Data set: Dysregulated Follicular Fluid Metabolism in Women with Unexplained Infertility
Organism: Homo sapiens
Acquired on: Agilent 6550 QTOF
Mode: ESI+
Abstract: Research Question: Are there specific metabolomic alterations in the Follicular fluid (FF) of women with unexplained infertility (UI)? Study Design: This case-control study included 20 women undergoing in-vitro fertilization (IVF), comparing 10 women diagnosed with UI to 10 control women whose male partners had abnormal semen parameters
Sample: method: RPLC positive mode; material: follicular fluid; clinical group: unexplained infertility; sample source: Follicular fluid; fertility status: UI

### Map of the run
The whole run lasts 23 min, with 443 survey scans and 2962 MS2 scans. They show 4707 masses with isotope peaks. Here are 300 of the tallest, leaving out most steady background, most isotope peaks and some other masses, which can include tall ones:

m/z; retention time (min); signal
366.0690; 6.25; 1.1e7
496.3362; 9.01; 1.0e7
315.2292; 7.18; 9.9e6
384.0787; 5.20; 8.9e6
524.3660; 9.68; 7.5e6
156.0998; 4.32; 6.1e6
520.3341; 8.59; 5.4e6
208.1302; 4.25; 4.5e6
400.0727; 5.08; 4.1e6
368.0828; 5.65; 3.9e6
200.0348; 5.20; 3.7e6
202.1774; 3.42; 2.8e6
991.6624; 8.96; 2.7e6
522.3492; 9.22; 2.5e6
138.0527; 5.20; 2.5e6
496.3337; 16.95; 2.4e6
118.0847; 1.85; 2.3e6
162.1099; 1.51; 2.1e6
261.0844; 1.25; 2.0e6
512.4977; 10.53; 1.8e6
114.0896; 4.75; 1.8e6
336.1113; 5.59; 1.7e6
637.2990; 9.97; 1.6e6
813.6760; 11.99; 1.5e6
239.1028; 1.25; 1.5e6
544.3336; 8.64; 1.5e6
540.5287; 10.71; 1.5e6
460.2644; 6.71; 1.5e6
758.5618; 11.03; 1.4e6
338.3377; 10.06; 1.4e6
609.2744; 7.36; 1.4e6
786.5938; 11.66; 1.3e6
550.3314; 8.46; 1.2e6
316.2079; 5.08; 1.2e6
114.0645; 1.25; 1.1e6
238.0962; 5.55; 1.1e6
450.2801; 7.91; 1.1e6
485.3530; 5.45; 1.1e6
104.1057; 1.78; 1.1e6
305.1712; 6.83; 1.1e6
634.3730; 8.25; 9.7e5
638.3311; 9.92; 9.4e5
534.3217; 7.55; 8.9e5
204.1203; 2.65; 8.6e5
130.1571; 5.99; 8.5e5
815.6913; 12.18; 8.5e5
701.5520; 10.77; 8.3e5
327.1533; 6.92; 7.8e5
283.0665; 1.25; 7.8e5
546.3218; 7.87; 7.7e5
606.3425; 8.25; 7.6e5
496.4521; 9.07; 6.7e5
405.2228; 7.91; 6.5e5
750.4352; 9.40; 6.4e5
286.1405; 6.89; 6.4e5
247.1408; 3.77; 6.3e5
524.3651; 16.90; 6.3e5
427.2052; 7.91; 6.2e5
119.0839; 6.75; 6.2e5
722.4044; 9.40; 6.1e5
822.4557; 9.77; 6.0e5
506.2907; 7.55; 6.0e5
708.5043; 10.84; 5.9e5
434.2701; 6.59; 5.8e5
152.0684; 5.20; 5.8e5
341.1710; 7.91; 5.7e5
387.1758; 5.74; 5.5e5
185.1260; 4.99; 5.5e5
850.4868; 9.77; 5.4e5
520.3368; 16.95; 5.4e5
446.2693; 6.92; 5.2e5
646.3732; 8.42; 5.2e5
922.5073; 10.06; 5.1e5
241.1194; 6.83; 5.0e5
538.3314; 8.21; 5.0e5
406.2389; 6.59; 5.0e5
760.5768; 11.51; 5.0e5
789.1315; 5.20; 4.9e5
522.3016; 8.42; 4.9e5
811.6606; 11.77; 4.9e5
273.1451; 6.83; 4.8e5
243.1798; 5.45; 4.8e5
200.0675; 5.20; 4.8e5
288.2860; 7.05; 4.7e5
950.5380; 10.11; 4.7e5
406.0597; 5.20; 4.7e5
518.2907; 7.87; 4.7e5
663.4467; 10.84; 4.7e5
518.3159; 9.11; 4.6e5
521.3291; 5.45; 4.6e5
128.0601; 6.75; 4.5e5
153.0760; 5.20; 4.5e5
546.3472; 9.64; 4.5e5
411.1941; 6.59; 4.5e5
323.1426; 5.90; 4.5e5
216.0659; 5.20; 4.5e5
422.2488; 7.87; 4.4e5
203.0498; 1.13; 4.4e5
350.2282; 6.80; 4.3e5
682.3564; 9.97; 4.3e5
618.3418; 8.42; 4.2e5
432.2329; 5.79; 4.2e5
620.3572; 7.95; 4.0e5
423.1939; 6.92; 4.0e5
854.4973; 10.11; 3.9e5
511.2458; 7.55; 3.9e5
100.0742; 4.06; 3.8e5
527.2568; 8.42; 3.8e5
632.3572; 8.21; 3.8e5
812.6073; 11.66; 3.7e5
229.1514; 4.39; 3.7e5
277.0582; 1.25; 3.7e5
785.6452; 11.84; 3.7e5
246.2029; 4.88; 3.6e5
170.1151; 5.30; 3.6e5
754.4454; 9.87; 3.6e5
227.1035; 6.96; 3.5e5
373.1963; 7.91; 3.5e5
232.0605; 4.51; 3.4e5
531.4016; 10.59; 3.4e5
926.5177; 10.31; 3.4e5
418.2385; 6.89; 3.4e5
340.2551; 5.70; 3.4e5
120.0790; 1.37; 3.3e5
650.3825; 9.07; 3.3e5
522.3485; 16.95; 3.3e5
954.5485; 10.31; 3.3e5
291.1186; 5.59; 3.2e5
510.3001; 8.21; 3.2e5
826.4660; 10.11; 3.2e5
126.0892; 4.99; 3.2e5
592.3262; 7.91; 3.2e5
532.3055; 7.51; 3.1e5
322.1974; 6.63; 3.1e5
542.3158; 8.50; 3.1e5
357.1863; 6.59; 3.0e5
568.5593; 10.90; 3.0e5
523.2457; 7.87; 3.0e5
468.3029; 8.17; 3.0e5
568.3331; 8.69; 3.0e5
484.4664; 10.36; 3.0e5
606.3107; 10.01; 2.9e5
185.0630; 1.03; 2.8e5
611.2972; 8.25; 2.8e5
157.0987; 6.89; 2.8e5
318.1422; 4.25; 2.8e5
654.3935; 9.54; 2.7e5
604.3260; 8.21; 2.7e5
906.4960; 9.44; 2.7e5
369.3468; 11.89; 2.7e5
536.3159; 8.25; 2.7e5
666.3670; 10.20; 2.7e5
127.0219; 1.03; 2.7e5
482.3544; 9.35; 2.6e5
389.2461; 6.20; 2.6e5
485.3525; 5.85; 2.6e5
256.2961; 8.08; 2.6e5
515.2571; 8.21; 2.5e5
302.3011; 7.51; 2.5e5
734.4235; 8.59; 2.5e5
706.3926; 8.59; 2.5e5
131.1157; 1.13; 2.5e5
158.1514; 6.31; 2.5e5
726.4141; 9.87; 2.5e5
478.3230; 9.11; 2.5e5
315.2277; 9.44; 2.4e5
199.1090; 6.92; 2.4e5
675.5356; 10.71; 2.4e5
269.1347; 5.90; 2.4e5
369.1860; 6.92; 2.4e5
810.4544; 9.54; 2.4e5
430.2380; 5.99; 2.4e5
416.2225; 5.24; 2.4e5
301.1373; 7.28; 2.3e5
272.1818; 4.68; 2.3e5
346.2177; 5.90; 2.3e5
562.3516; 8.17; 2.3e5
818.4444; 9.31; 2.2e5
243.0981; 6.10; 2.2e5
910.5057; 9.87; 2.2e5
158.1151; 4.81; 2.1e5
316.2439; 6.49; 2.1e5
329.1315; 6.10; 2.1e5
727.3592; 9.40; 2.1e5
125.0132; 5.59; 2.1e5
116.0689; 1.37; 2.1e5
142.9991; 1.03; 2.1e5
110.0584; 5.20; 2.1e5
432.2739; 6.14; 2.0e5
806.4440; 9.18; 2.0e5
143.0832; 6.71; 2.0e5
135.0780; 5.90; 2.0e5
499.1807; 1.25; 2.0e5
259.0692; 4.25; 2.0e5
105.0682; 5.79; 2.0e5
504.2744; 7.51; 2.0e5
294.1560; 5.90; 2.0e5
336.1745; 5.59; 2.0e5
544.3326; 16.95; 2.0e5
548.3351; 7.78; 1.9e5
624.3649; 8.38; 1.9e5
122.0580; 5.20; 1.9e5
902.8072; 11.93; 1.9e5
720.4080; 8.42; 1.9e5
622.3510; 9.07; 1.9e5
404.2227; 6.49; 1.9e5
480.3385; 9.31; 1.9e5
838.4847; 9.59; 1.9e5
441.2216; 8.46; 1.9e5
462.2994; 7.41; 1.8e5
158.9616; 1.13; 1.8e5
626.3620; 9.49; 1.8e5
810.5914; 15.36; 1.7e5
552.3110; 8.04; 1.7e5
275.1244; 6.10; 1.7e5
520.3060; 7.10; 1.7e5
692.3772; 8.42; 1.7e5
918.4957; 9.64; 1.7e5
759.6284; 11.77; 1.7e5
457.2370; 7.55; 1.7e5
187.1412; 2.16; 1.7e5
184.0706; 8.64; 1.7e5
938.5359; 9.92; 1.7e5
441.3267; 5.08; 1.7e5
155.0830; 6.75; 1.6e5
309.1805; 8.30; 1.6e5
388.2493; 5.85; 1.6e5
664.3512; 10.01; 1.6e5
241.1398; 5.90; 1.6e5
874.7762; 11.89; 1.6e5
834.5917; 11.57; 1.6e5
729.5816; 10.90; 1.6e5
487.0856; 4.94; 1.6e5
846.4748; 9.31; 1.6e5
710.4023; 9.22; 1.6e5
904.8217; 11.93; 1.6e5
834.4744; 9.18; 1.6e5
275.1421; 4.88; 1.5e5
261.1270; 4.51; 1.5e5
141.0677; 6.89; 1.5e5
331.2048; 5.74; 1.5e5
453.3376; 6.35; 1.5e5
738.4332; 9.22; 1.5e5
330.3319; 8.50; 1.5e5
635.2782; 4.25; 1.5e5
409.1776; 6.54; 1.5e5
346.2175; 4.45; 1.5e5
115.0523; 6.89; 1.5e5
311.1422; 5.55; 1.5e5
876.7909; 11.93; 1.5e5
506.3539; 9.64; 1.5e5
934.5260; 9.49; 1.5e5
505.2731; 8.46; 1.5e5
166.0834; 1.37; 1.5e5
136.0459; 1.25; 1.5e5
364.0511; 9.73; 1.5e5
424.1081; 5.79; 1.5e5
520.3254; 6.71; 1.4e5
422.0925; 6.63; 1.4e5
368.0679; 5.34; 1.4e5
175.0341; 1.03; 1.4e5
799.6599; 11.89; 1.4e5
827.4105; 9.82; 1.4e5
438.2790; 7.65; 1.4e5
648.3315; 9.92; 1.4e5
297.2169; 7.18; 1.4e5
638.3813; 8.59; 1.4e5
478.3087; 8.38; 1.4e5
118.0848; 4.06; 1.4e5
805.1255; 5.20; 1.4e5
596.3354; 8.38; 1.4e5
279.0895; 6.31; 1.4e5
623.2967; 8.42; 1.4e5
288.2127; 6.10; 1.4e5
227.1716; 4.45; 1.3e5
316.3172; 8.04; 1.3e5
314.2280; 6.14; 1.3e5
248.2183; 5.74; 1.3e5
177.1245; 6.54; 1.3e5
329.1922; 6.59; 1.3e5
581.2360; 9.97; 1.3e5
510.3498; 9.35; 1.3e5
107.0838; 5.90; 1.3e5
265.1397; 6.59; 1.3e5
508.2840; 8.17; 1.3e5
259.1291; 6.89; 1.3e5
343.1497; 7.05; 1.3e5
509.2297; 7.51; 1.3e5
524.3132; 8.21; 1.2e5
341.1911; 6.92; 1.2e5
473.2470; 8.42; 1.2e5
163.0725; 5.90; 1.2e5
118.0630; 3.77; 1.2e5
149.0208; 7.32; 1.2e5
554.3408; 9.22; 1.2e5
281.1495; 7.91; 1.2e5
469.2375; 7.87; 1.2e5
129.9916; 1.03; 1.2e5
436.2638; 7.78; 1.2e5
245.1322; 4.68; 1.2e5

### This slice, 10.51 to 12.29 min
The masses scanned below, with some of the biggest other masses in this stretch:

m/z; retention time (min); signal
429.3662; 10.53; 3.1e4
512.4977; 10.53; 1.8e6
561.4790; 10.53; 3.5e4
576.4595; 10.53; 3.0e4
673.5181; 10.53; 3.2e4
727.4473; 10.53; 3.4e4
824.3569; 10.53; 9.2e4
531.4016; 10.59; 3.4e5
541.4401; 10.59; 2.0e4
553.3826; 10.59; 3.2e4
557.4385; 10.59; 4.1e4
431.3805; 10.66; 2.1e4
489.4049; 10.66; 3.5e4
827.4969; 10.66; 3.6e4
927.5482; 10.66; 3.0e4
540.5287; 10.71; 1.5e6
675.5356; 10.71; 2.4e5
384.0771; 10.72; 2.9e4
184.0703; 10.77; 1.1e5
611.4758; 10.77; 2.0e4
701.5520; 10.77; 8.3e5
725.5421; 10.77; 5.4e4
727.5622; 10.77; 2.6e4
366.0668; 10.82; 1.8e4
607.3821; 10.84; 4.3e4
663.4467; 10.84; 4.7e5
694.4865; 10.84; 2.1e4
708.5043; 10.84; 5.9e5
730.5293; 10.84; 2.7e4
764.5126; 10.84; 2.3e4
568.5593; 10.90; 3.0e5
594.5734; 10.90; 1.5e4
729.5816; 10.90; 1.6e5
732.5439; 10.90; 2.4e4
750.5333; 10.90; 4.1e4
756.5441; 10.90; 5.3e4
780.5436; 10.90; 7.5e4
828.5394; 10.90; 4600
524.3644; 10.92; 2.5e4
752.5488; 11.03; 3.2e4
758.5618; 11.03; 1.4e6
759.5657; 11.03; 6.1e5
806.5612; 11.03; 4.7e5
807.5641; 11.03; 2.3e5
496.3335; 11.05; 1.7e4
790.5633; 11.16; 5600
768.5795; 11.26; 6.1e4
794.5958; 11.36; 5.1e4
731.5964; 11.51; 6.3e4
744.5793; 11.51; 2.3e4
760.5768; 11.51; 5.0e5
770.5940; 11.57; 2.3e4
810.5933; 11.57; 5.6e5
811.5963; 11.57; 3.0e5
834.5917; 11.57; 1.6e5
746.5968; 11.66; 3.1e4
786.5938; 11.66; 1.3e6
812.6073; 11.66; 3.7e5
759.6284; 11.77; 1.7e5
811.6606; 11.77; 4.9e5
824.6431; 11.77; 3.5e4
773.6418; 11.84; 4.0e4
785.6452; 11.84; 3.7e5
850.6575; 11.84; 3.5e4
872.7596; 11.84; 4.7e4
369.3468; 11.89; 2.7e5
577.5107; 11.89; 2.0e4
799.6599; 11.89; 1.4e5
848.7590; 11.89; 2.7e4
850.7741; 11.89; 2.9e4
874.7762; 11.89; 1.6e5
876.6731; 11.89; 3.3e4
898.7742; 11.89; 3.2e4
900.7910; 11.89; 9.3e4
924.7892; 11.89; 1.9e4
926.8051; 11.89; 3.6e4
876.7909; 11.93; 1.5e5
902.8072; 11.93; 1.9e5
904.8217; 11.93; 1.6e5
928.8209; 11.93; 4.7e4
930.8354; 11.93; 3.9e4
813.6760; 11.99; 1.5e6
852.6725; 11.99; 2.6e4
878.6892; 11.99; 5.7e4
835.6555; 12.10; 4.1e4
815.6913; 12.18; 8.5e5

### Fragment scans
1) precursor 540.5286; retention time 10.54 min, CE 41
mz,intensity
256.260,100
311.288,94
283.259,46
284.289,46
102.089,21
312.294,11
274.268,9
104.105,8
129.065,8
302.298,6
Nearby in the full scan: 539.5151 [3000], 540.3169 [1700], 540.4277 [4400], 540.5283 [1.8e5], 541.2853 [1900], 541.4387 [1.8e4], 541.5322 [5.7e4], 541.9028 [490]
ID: Composition C34H70NO3+; not identified further. A better scan would help confirm this. Some main peaks are unassigned, so the spectrum may be mixed.

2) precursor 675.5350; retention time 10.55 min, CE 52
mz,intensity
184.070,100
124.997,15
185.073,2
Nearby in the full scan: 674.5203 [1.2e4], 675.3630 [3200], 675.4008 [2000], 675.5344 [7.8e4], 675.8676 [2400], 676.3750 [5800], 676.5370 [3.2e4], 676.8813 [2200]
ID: Composition C37H76N2O6P+; not identified further. A better scan would help confirm this.

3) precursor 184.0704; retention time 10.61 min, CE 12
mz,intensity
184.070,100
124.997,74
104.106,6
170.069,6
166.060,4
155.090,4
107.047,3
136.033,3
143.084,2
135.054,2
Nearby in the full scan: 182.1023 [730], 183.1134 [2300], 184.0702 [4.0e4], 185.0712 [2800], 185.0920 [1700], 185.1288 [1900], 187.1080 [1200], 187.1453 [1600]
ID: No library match. Formula candidates: C7H10N3O3+, score 0.90. The first would be C7H9N3O3 as [M+H]+. Under C7H10N3O3+: fragment formulas: 166.060 C7H8N3O2+, 124.997 C4HN2O3+. Neutral losses: C3H9N to 124.997.

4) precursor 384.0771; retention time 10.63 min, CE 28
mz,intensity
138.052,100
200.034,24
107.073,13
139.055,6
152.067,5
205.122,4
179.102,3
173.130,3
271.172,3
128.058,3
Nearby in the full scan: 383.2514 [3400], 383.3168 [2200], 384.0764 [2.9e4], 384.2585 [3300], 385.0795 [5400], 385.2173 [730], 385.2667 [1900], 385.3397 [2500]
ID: Ion formula probably C16H16F2N3O4S+. A better scan would help confirm this.

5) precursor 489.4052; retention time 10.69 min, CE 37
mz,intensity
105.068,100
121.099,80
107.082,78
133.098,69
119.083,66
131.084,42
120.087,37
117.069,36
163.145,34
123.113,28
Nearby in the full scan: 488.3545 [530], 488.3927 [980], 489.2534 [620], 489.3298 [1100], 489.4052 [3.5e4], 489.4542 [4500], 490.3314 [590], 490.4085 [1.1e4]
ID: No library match. Formula: undetermined. Small ions: 131.084 C10H11+, 121.099 C9H13+, 117.069 C9H9+.

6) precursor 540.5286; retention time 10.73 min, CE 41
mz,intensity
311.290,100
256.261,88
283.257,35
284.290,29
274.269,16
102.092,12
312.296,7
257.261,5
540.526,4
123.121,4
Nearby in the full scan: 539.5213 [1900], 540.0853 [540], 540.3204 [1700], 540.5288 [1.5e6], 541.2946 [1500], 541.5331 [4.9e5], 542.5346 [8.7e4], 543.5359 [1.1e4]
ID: Composition C34H70NO3+; not identified further. A better scan would help confirm this. Some main peaks are unassigned, so the spectrum may be mixed.

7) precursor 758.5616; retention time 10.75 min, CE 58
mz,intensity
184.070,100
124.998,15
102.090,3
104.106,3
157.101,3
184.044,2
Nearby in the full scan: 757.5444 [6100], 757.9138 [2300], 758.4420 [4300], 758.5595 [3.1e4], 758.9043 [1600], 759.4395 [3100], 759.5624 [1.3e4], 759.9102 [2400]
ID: Composition C42H81NO8P+; not identified further. A better scan would help confirm this.

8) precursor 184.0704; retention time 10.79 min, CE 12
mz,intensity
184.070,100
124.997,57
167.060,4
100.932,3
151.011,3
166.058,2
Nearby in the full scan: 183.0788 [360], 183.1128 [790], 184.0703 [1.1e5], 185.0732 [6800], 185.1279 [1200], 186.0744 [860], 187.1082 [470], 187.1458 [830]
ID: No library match. Formula candidates: C7H10N3O3+, score 0.76. The first would be C7H9N3O3 as [M+H]+. Neutral losses: C3H9N to 124.997.

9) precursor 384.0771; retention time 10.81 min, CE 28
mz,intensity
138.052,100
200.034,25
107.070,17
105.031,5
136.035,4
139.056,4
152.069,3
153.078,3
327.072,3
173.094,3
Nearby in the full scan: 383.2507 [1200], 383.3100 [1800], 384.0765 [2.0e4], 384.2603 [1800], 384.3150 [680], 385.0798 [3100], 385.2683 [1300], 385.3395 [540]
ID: Composition C16H16F2N3O4S+; not identified further.

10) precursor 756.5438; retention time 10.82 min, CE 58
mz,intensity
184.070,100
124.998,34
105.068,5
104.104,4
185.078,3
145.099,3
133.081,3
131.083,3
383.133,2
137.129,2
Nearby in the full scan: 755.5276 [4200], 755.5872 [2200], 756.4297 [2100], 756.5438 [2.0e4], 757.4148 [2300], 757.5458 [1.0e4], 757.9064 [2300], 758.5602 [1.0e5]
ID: Ion formula probably C42H79NO8P+. A better scan would help confirm this.

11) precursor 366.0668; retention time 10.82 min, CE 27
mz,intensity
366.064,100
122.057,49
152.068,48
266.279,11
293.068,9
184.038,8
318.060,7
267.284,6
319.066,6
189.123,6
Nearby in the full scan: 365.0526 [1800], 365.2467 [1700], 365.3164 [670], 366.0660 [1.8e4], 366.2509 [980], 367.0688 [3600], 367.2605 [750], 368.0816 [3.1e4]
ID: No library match. Formula: undetermined.

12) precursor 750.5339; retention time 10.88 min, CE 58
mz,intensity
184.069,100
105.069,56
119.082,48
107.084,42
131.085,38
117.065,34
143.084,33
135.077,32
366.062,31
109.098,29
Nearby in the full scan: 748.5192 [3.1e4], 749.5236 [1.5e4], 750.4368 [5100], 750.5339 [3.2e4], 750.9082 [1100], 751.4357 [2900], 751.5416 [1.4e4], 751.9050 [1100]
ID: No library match. Formula: undetermined. Small ions: 143.084 C11H11+, 131.085 C10H11+, 107.084 C8H11+, 105.069 C8H9+.

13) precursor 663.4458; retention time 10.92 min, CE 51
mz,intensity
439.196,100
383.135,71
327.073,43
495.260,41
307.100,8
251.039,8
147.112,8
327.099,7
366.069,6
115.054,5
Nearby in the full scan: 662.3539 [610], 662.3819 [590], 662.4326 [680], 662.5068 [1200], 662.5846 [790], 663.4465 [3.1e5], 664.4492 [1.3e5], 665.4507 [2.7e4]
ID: Composition C42H64O4P+; not identified further. A better scan would help confirm this. Some main peaks are unassigned, so the spectrum may be mixed.

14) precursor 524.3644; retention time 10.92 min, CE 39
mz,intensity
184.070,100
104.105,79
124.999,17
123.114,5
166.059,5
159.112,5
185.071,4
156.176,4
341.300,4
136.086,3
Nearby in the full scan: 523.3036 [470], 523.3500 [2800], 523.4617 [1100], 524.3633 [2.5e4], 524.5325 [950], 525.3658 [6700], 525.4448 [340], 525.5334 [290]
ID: lysophosphatidylcholine; LPC 18:0; C26H54NO7P; [M+H]+.
Assigned peaks: 104.105 C5H14NO+ | 124.999 C2H6O4P+

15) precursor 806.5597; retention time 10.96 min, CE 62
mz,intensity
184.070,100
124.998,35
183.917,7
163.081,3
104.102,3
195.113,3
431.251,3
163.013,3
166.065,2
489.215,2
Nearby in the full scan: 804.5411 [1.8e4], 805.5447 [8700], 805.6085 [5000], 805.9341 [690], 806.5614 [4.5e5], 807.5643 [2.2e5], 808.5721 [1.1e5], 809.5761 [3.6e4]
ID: Level 3: PC 38:6 | C46H80NO8P | [M+H]+. Only the total of carbons and double bonds is known.
Assigned peaks: 124.998 C2H6O4P+

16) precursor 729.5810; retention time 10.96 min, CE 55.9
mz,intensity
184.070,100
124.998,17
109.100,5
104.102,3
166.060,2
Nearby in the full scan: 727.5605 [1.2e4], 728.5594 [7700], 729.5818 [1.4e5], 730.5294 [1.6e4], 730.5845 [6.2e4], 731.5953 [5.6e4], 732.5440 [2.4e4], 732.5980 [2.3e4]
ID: Composition C41H82N2O6P+; not identified further. A better scan would help confirm this.

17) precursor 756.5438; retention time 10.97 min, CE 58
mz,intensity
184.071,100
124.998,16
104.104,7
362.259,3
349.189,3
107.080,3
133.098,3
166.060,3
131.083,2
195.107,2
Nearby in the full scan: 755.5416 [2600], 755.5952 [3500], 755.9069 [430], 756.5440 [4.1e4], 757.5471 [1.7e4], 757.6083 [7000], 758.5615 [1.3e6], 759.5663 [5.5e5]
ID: Likely the lipid PC 34:3 (C42H78NO8P, [M+H]+). A better scan would help confirm this.
Assigned peaks: 184.071 C5H15NO4P+

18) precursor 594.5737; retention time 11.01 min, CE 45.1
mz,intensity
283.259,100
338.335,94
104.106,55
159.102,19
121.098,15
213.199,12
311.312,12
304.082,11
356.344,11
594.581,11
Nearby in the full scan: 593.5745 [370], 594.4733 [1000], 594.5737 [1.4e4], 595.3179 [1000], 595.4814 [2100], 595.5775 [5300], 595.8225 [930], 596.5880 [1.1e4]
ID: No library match. Formula: undetermined. Small ions: 104.106 C5H14NO+. Often a marker: 104.106 (choline); isomers are possible.

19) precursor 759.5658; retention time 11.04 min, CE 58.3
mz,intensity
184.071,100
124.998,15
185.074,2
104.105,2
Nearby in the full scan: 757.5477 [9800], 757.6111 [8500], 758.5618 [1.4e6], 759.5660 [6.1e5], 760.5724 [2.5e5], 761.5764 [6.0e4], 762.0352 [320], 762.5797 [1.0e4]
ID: A weak lead: PC 34:2, C42H80NO8P, [M+H]+. The selected precursor is its M+1 isotope peak.

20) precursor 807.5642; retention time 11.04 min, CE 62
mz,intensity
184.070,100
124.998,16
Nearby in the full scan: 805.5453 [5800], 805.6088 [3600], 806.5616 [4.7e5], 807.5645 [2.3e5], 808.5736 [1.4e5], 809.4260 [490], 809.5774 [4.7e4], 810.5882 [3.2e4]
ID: Composition C46H81NO8P+; not identified further. The selected precursor is its M+1 isotope peak.

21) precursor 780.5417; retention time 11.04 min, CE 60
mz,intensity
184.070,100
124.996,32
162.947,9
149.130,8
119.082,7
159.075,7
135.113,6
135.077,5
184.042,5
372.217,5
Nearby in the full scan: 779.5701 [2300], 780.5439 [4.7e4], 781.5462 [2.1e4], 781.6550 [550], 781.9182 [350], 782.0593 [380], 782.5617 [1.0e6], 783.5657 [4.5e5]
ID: Composition C42H80NNaO8P+; not identified further. Another ion of the same compound would help confirm this.
Assigned peaks: 135.077 C7H12NaO+

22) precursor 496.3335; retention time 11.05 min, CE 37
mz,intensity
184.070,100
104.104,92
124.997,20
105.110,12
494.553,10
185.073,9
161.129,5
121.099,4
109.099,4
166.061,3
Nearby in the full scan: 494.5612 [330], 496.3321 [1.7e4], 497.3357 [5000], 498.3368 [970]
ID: Composition C24H51NO7P+; not identified further. A better scan would help confirm this. Some main peaks are unassigned, so the spectrum may be mixed.

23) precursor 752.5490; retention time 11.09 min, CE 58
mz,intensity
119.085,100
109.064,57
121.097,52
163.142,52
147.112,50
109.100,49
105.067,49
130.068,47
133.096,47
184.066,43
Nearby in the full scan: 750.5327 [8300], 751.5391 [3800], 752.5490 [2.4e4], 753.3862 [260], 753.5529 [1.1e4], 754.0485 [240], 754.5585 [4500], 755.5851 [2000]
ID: Ion formula probably C43H79NO7P+. A better scan would help confirm this.

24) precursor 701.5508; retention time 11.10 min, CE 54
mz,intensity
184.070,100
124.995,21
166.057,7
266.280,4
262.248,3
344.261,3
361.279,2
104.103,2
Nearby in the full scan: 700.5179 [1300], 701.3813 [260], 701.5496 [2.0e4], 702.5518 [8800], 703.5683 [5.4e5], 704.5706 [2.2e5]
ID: Composition C39H78N2O6P+; not identified further. A better scan would help confirm this.

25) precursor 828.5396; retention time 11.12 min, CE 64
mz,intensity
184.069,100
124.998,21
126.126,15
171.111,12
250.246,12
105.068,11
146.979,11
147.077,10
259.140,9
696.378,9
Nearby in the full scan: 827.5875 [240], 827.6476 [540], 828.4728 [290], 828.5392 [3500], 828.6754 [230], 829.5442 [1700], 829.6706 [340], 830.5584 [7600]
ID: Ion formula probably C46H80NNaO8P+. Another ion of the same compound would help confirm this.
Assigned peaks: 126.126 C8H16N+ | 147.077 C8H12NaO+ | 259.140 C11H25NaO3P+

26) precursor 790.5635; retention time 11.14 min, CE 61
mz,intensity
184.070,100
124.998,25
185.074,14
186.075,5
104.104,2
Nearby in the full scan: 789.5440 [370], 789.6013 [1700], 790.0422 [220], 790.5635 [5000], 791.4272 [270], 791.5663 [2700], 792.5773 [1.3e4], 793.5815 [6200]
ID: Composition C44H82NNaO7P+; not identified further. Another ion of the same compound would help confirm this.

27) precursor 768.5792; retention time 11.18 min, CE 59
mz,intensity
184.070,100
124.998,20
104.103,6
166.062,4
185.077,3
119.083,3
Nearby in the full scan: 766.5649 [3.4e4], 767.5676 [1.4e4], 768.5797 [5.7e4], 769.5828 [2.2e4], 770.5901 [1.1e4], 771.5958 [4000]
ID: Ion formula probably C44H81NO7P+. The selected precursor is its M+2 isotope peak.

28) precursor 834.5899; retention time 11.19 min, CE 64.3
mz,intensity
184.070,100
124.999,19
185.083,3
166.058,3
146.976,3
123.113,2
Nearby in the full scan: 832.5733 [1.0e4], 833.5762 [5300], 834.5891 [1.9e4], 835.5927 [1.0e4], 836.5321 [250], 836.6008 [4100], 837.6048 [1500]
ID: Composition C48H85NO8P+; not identified further. A better scan would help confirm this.

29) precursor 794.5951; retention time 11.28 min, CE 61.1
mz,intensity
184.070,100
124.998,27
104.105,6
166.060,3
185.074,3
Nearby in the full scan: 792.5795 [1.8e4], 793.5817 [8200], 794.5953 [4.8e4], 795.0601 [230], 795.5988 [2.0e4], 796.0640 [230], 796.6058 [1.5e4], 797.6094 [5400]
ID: Ion formula probably C46H83NO7P+. The selected precursor is its M+2 isotope peak.

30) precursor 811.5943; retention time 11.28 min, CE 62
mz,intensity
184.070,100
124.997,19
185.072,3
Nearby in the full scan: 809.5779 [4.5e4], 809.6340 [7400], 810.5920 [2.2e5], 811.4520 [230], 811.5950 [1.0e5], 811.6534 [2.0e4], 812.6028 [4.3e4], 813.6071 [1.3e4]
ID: Composition C46H85NO8P+; not identified further. The selected precursor is its M+1 isotope peak.

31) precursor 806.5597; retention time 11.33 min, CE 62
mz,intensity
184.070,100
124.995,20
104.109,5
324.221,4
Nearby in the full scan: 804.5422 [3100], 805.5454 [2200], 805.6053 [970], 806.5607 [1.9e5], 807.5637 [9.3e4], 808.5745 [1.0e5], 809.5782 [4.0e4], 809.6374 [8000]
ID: Composition C46H81NO8P+; not identified further.

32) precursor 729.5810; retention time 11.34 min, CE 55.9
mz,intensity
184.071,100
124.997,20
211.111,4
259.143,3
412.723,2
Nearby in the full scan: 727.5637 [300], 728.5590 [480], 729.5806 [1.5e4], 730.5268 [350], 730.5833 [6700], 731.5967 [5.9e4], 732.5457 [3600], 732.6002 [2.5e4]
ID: [M+H]+ of SM 36:2;O2, C41H81N2O6P (rule-based lipid annotation).
Assigned peaks: 124.997 C4HN2O3+ | 184.071 C5H15NO4P+

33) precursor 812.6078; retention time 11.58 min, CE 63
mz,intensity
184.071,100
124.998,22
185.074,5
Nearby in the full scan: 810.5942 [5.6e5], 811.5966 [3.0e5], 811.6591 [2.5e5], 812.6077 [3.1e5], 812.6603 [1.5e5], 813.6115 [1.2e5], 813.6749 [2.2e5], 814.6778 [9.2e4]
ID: Lipid: PC 38:3 (C46H86NO8P, [M+H]+). Sum composition; the individual chains are not resolved.

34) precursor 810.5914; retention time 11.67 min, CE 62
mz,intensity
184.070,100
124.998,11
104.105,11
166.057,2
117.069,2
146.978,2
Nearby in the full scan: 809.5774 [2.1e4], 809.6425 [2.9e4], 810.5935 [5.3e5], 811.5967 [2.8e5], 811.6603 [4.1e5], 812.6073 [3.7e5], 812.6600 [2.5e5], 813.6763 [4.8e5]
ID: Composition C46H85NO8P+; not identified further. A better scan would help confirm this.

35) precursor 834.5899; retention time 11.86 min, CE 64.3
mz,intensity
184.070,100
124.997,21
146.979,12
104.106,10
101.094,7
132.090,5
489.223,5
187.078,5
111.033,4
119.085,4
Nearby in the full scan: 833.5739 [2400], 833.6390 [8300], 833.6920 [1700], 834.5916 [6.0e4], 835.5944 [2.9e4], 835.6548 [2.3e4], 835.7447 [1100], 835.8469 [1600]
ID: This mass peaks at the same time as that of scan 33, and together they fit one molecule, C46H86NO8P, as [M+H]+ there and [M+Na]+ here. Without that clue: Composition C48H85NO8P+; not identified further. A better scan would help confirm this.

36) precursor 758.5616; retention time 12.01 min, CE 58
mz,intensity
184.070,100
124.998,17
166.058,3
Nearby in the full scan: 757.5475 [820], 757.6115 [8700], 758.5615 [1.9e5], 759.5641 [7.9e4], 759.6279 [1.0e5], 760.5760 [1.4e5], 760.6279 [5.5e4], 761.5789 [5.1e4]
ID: Composition C42H81NO8P+; not identified further. A better scan would help confirm this.

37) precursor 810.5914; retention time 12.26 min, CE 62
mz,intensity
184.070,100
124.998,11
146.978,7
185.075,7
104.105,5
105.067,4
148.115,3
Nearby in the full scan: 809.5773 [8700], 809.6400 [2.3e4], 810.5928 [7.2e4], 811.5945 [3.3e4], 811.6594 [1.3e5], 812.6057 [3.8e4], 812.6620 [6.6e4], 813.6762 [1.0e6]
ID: Composition C46H85NO8P+; not identified further. A better scan would help confirm this.

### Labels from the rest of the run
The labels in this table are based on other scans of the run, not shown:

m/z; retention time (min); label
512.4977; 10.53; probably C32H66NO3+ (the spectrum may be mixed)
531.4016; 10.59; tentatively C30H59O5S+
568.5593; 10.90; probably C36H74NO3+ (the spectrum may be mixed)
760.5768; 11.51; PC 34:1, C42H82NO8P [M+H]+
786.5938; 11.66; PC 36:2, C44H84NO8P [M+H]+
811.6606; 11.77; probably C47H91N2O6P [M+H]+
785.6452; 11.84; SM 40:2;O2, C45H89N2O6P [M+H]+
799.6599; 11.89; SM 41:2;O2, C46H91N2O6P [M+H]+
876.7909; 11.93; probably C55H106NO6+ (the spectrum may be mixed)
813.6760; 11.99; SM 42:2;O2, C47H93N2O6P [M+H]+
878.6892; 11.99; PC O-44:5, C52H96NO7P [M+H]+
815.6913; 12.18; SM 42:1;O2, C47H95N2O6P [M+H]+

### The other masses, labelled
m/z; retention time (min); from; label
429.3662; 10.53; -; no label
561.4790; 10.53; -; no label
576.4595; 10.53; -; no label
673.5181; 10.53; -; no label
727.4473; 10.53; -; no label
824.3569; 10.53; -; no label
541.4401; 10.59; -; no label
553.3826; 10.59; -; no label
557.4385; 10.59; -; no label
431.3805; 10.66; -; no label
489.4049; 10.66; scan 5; no label
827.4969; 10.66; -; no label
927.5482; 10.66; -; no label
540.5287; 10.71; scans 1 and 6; probably C34H70NO3+ (the spectrum may be mixed)
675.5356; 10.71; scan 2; probably C37H76N2O6P+
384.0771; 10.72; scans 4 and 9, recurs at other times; tentatively C16H16F2N3O4S+ (perhaps background, or a peak's tail)
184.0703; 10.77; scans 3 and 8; no label
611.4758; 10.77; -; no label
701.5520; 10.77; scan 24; probably C39H78N2O6P+
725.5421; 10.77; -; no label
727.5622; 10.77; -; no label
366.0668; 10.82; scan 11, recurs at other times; no label (perhaps background, or a peak's tail)
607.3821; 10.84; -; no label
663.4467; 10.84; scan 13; probably C42H64O4P+ (the spectrum may be mixed)
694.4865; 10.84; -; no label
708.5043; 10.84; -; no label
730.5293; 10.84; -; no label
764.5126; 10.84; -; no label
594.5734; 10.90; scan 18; no label
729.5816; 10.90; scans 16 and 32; SM 36:2;O2, C41H81N2O6P [M+H]+
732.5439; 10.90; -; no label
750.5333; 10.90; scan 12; no label
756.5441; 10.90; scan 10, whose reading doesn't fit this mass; no label
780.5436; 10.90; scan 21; probably C42H80NNaO8P+
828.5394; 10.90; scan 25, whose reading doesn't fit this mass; no label
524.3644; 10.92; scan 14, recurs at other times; LPC 18:0, C26H54NO7P [M+H]+ (perhaps background, or a peak's tail)
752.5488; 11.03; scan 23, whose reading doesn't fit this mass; no label
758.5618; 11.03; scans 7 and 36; probably C42H81NO8P+
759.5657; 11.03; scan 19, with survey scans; probably an isotope peak of 758.5618
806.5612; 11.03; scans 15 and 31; PC 38:6, C46H80NO8P [M+H]+
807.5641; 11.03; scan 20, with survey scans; probably an isotope peak of 806.5612
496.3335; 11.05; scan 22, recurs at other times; probably C24H51NO7P+ (the spectrum may be mixed) (perhaps background, or a peak's tail)
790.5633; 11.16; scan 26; probably C44H82NNaO7P+
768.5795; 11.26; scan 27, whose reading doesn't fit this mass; no label
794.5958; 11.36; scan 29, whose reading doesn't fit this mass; no label
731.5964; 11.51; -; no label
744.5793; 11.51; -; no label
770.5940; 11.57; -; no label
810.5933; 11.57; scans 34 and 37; probably C46H85NO8P+
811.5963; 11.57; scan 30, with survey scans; probably an isotope peak of 810.5933
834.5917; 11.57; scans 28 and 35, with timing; probably C48H85NO8P+, though it may just be [M+Na]+ of the molecule that gives 812.6073 (PC 38:3)
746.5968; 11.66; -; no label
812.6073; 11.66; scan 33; PC 38:3, C46H86NO8P [M+H]+
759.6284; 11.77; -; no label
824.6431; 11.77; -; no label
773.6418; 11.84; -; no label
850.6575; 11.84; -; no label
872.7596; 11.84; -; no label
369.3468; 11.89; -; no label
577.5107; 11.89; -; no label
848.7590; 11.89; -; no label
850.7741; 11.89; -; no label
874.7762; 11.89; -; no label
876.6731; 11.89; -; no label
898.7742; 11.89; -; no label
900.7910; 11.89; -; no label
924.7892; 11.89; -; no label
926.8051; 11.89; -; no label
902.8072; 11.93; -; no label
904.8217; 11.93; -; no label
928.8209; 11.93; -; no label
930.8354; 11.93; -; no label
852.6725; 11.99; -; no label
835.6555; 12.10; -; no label